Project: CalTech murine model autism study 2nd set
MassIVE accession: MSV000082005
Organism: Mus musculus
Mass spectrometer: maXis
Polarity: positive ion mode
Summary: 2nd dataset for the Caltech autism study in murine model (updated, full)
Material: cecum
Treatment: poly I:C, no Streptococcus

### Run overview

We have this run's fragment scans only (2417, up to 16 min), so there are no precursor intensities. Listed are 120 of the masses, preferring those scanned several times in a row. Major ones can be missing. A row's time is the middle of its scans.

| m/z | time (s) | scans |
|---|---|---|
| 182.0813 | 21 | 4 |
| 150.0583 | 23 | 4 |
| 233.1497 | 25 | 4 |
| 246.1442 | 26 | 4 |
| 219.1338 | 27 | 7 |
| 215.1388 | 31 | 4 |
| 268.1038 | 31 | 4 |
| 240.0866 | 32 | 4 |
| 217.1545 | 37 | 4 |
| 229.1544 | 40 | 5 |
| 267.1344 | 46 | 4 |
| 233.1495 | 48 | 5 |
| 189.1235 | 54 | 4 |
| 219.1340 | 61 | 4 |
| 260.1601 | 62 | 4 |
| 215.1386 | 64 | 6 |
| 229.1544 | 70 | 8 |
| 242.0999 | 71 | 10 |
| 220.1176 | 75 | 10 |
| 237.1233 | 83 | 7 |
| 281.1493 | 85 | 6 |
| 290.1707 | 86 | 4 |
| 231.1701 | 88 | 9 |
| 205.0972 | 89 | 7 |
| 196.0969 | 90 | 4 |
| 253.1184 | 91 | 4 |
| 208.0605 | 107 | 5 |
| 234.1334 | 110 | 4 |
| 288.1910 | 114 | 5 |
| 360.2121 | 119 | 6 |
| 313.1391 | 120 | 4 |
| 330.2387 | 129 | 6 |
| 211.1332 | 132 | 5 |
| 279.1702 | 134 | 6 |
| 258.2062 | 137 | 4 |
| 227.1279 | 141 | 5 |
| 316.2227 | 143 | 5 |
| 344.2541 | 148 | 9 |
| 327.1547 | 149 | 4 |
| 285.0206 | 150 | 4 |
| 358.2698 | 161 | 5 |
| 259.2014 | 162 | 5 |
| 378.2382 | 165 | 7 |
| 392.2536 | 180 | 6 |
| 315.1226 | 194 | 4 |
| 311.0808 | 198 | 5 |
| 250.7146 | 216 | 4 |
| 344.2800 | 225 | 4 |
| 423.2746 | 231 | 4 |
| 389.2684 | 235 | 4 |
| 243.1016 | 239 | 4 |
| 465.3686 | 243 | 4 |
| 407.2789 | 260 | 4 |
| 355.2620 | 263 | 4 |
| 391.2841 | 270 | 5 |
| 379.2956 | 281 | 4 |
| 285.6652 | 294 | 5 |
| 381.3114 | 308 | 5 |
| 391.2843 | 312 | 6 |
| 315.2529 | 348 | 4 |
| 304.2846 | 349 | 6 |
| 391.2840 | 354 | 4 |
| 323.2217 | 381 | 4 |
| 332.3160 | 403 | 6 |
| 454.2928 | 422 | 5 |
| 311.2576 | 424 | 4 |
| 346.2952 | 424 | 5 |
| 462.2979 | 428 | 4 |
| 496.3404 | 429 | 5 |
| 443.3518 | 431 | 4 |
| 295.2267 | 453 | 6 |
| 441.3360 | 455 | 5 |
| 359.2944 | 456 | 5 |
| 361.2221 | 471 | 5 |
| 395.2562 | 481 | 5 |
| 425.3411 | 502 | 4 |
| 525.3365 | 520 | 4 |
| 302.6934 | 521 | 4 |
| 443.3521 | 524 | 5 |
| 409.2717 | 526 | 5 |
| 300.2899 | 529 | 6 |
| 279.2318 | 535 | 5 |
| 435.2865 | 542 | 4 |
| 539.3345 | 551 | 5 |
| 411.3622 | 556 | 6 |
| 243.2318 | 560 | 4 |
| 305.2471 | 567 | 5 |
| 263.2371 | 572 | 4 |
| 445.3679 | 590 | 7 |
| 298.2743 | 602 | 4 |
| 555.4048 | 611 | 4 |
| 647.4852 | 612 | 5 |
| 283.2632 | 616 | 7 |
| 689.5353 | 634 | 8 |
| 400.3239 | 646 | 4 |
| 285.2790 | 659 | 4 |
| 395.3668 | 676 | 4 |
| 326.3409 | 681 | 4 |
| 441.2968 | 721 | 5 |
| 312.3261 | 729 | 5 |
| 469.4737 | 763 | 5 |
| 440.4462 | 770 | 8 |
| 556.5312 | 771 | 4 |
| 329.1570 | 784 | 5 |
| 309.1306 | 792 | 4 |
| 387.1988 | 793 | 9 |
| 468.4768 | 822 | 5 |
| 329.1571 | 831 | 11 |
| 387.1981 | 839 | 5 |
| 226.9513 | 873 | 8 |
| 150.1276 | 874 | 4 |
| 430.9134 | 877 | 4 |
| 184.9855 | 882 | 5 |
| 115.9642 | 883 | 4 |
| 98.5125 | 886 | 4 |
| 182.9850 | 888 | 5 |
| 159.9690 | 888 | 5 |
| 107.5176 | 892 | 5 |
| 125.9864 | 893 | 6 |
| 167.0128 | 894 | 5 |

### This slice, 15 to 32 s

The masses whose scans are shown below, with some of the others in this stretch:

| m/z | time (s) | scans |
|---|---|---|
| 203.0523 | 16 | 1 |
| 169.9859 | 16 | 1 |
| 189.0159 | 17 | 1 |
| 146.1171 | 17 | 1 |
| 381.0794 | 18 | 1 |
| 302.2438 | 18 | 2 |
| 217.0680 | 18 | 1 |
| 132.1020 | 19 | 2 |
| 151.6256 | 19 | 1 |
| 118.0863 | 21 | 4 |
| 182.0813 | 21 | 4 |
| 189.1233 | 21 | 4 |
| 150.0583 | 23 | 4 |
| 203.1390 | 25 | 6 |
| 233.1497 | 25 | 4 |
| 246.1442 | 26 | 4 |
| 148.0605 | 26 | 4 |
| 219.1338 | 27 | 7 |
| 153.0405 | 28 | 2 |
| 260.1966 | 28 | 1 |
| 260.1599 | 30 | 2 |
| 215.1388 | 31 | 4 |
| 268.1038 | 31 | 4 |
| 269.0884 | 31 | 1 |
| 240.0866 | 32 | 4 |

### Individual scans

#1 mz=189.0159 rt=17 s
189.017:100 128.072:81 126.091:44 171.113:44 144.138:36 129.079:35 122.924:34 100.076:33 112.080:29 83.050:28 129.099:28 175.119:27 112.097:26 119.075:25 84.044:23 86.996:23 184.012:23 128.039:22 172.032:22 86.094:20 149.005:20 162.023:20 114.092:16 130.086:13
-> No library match. No confident formula. Fragments with one fitting formula: 84.044 C4H6NO+.

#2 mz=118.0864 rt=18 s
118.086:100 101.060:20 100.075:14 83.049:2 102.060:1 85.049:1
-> Composition C5H12NO2+; not identified further. (p = 1.00).
Annotated peaks:
- 118.086 C5H12NO2+ (precursor)
- 101.060 C5H9O2+ (NH3 lost)
- 100.075 C5H10NO+ (H2O lost)
- 83.049 C5H7O+ (H2O + NH3 lost)

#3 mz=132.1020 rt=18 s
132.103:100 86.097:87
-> Likely formula C6H13NO2 ([M+H]+, ion C6H14NO2+). (p = 0.99). Class: Carboxylic acids and derivatives.
Annotated peaks:
- 132.103 C6H14NO2+ (precursor)
- 86.097 C5H12N+ (CH2O2 lost)
Ranked candidates for C6H13NO2 [M+H]+:
- 2-(propylamino)propanoic acid, CCCNC(C)C(=O)O: 0.10
- Leucine, CC(C)CC(N)C(=O)O: 0.09
- not listed: 0.81

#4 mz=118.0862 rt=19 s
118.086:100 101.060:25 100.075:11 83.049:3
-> Composition C5H12NO2+; not identified further. (p = 1.00).
Annotated peaks:
- 118.086 C5H12NO2+ (precursor)
- 101.060 C5H9O2+ (NH3 lost)
- 100.075 C5H10NO+ (H2O lost)
- 83.049 C5H7O+ (H2O + NH3 lost)

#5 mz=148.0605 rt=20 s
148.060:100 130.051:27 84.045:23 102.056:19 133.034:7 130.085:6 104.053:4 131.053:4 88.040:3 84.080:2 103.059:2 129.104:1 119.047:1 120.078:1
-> [M+H]+ of C5H9NO4: glutamic acid, NC(CCC(=O)O)C(=O)O. (p = 0.94). Class: Carboxylic acids and derivatives.
Annotated peaks:
- 148.060 C5H10NO4+ (precursor)
- 130.051 C5H8NO3+ (H2O lost)
- 102.056 C4H8NO2+ (CH2O2 lost)
- 84.045 C4H6NO+ (CH2O2 + H2O lost)
Ranked candidates for C5H9NO4 [M+H]+:
- glutamic acid, NC(CCC(=O)O)C(=O)O: 0.94
- not listed: 0.06

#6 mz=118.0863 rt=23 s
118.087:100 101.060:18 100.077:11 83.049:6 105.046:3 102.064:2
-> Composition C5H12NO2+; not identified further. (p = 1.00).
Annotated peaks:
- 118.087 C5H12NO2+ (precursor)
- 101.060 C5H9O2+ (NH3 lost)
- 83.049 C5H7O+ (H2O + NH3 lost)

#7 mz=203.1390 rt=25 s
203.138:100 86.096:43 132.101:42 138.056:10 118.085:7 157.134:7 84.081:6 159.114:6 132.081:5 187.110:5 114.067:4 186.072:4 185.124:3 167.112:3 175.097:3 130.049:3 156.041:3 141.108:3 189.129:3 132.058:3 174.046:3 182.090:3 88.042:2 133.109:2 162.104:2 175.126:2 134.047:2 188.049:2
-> Likely formula C9H18N2O3 ([M+H]+, ion C9H19N2O3+). (p = 0.92). Class: Carboxylic acids and derivatives.
Annotated peaks:
- 203.138 C9H19N2O3+ (precursor)
- 159.114 C7H15N2O2+ (C2H4O lost)
- 157.134 C8H17N2O+ (CH2O2 lost)
- 132.101 C6H14NO2+ (C3H5NO lost)
- 132.081 C9H10N+
- 130.049 C5H8NO3+ (C4H11N lost)
- 86.096 C5H12N+
- 84.081 C5H10N+
Ranked candidates for C9H18N2O3 [M+H]+:
- Ala-Ile, CCC(C)C(NC(=O)C(C)N)C(=O)O: 0.22
- Ala-Leu, CC(C)CC(NC(=O)C(C)N)C(=O)O: 0.20
- H-Beta-Ala-Leu-OH, CC(C)CC(NC(=O)CCN)C(=O)O: 0.03
- not listed: 0.55

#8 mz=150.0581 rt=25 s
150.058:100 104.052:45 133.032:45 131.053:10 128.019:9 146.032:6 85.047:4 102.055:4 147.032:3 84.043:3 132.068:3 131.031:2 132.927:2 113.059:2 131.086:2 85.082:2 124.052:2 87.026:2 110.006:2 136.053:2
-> [M+H]+ of C5H11NO2S, probably Methionine, CSCCC(N)C(=O)O. (p = 0.85). Class: Carboxylic acids and derivatives. This scan alone may not settle the call.
Annotated peaks:
- 150.058 C5H12NO2S+ (precursor)
- 133.032 C5H9O2S+ (NH3 lost)
- 104.052 C4H10NS+ (CH2O2 lost)
- 102.055 C4H8NO2+ (CH4S lost)
- 87.026 C4H7S+ (CH5NO2 lost)
Ranked candidates for C5H11NO2S [M+H]+:
- Methionine, CSCCC(N)C(=O)O: 0.85
- not listed: 0.15

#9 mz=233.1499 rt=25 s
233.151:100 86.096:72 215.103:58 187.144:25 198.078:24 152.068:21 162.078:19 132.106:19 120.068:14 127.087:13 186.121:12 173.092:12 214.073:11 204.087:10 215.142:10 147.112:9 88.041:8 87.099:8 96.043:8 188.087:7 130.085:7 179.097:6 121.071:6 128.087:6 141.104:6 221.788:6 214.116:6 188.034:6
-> Composition C10H21N2O4+; not identified further.

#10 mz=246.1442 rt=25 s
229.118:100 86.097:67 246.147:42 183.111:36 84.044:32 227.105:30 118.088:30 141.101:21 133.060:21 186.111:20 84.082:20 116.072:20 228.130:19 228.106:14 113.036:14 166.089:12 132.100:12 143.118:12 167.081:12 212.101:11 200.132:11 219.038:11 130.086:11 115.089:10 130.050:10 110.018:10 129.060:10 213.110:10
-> Tentative composition C10H20N3O4+.

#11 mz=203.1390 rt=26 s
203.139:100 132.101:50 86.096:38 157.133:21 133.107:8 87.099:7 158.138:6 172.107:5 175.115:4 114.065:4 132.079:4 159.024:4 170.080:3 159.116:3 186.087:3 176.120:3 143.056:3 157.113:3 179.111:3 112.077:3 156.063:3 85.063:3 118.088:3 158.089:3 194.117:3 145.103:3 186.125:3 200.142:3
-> Likely formula C9H18N2O3 ([M+H]+, ion C9H19N2O3+). (p = 0.95). Class: Carboxylic acids and derivatives.
Annotated peaks:
- 203.139 C9H19N2O3+ (precursor)
- 157.133 C8H17N2O+ (CH2O2 lost)
- 132.101 C6H14NO2+ (C3H5NO lost)
- 86.096 C5H12N+
Ranked candidates for C9H18N2O3 [M+H]+:
- Ala-Leu, CC(C)CC(NC(=O)C(C)N)C(=O)O: 0.35
- Ala-Ile, CCC(C)C(NC(=O)C(C)N)C(=O)O: 0.19
- H-Beta-Ala-Leu-OH, CC(C)CC(NC(=O)CCN)C(=O)O: 0.04
- not listed: 0.42

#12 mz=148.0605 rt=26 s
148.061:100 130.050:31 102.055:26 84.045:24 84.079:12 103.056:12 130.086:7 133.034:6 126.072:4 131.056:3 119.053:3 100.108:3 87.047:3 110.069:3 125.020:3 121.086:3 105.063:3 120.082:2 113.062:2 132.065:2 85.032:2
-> [M+H]+ of C5H9NO4, probably glutamic acid, NC(CCC(=O)O)C(=O)O. (p = 0.87). Class: Carboxylic acids and derivatives. This scan alone may not settle the call.
Annotated peaks:
- 148.061 C5H10NO4+ (precursor)
- 130.050 C5H8NO3+ (H2O lost)
- 102.055 C4H8NO2+ (CH2O2 lost)
- 84.045 C4H6NO+ (CH2O2 + H2O lost)
Ranked candidates for C5H9NO4 [M+H]+:
- glutamic acid, NC(CCC(=O)O)C(=O)O: 0.87
- not listed: 0.13

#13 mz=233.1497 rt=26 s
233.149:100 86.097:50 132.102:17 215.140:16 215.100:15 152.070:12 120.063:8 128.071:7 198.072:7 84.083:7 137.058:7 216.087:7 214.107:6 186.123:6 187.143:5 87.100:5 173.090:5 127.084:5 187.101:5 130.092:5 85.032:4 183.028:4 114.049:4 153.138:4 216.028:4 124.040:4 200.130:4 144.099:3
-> Composition C10H21N2O4+; not identified further.

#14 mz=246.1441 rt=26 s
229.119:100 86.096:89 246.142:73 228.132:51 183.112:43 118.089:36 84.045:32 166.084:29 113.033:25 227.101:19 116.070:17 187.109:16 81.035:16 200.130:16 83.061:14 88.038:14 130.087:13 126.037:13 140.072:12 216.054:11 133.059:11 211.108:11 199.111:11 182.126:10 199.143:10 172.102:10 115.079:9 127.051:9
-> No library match. No confident formula. Losses from the precursor: H2O + NH3 to 211.108. Fragments with one fitting formula: 86.096 C5H12N+, 84.045 C4H6NO+.

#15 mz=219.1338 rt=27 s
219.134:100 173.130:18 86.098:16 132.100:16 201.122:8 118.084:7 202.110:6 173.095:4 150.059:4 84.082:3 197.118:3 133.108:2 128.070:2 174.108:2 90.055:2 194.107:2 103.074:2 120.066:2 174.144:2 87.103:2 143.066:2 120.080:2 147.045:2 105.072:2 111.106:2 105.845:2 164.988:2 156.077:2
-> Likely formula C9H18N2O4 ([M+H]+, ion C9H19N2O4+).

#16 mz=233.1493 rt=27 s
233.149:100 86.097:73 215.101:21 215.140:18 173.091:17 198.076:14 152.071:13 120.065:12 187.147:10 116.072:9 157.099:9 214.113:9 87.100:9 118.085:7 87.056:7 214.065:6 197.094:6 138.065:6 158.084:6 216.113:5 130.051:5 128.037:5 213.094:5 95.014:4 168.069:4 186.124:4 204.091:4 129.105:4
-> Composition C10H21N2O4+; not identified further. (p = 0.95). Class: Carboxylic acids and derivatives.
Annotated peaks:
- 233.149 C10H21N2O4+ (precursor)
- 173.091 C7H13N2O3+ (C3H8O lost)
- 152.071 C8H10NO2+
- 130.051 C5H8NO3+
- 120.065 C4H10NO3+
- 118.085 C5H12NO2+
- 87.056 C3H7N2O+
- 86.097 C5H12N+

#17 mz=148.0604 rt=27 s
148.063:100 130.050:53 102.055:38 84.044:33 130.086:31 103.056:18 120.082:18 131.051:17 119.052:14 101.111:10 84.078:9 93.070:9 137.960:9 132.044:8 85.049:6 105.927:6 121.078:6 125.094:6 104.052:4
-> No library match. No confident formula. Losses from the precursor: H2O to 130.050, CH2O2 to 102.055, CH2O2 + H2O to 84.044. Fragments with one fitting formula: 130.050 C5H8NO3+, 102.055 C4H8NO2+.

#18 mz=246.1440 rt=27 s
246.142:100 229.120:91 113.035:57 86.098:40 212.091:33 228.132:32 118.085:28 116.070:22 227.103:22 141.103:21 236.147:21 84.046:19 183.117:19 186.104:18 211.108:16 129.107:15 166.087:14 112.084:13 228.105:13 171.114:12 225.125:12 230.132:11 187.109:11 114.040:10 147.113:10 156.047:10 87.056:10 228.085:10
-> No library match. No confident formula. Losses from the precursor: H2O + NH3 to 211.108. Fragments with one fitting formula: 147.113 C6H15N2O2+, 141.103 C7H13N2O+, 113.035 C4H5N2O2+, 87.056 C3H7N2O+.

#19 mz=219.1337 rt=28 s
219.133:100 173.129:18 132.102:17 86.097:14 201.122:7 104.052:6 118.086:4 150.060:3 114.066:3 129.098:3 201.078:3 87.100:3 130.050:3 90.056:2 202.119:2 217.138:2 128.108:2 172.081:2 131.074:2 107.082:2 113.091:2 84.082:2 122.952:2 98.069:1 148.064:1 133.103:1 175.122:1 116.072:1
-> Likely formula C9H18N2O4 ([M+H]+, ion C9H19N2O4+). (p = 0.91). Class: Carboxylic acids and derivatives.
Annotated peaks:
- 219.133 C9H19N2O4+ (precursor)
- 173.129 C8H17N2O2+ (CH2O2 lost)
- 132.102 C6H14NO2+ (C3H5NO2 lost)
- 131.074 C9H9N+•
- 130.050 C5H8NO3+ (C4H11NO lost)
- 128.108 C7H14NO+ (C2H5NO3 lost)
- 118.086 C5H12NO2+
- 107.082 C3H11N2O2+
- 86.097 C5H12N+
Ranked candidates for C9H18N2O4 [M+H]+:
- Serylleucine, CC(C)CC(NC(=O)C(N)CO)C(=O)O: 0.20
- CC(C)CC(NC(=O)C(O)CN)C(=O)O: 0.08
- not listed: 0.72

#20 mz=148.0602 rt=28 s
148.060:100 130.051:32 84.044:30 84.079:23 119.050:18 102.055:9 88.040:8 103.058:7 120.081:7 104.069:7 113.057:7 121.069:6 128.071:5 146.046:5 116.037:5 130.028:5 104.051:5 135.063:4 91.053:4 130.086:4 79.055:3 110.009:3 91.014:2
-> Likely formula C5H9NO4 ([M+H]+, ion C5H10NO4+).

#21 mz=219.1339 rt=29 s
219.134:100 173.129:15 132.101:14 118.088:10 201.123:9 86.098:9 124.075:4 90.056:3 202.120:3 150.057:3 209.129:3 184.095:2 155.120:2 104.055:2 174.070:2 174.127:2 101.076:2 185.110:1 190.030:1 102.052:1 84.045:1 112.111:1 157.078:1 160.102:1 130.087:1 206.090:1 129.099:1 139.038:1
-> Likely formula C9H18N2O4 ([M+H]+, ion C9H19N2O4+).

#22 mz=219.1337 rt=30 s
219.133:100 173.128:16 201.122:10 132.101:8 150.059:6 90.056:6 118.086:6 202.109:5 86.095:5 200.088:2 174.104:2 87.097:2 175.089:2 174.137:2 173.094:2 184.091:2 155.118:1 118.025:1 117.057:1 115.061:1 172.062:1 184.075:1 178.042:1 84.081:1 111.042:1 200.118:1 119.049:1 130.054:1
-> Likely formula C9H18N2O4 ([M+H]+, ion C9H19N2O4+).

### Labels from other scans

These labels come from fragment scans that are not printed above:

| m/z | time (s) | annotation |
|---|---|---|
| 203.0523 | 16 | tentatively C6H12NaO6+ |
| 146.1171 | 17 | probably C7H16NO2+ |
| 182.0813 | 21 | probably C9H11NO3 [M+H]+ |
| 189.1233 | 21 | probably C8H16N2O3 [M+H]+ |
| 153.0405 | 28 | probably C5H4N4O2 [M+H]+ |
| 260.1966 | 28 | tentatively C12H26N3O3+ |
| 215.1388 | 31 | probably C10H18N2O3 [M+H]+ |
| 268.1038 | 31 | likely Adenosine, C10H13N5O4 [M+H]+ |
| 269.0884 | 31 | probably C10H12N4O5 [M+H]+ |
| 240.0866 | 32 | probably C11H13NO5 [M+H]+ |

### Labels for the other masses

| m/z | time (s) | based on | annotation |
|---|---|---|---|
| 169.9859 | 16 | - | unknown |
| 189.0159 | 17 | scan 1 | unknown |
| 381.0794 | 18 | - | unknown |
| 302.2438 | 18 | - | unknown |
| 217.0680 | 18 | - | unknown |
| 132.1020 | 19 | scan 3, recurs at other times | probably C6H13NO2 [M+H]+ (perhaps background, or a peak's tail) |
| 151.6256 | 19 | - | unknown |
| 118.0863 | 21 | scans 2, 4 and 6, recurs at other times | C5H12NO2+ (perhaps background, or a peak's tail) |
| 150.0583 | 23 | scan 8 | likely Methionine, C5H11NO2S [M+H]+ |
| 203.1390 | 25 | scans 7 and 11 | probably C9H18N2O3 [M+H]+ |
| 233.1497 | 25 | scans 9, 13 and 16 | probably C10H21N2O4+ |
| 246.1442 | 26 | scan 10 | tentatively C10H20N3O4+ |
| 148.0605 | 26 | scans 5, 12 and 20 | glutamic acid, C5H9NO4 [M+H]+ |
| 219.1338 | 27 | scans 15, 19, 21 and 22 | probably C9H18N2O4 [M+H]+ |
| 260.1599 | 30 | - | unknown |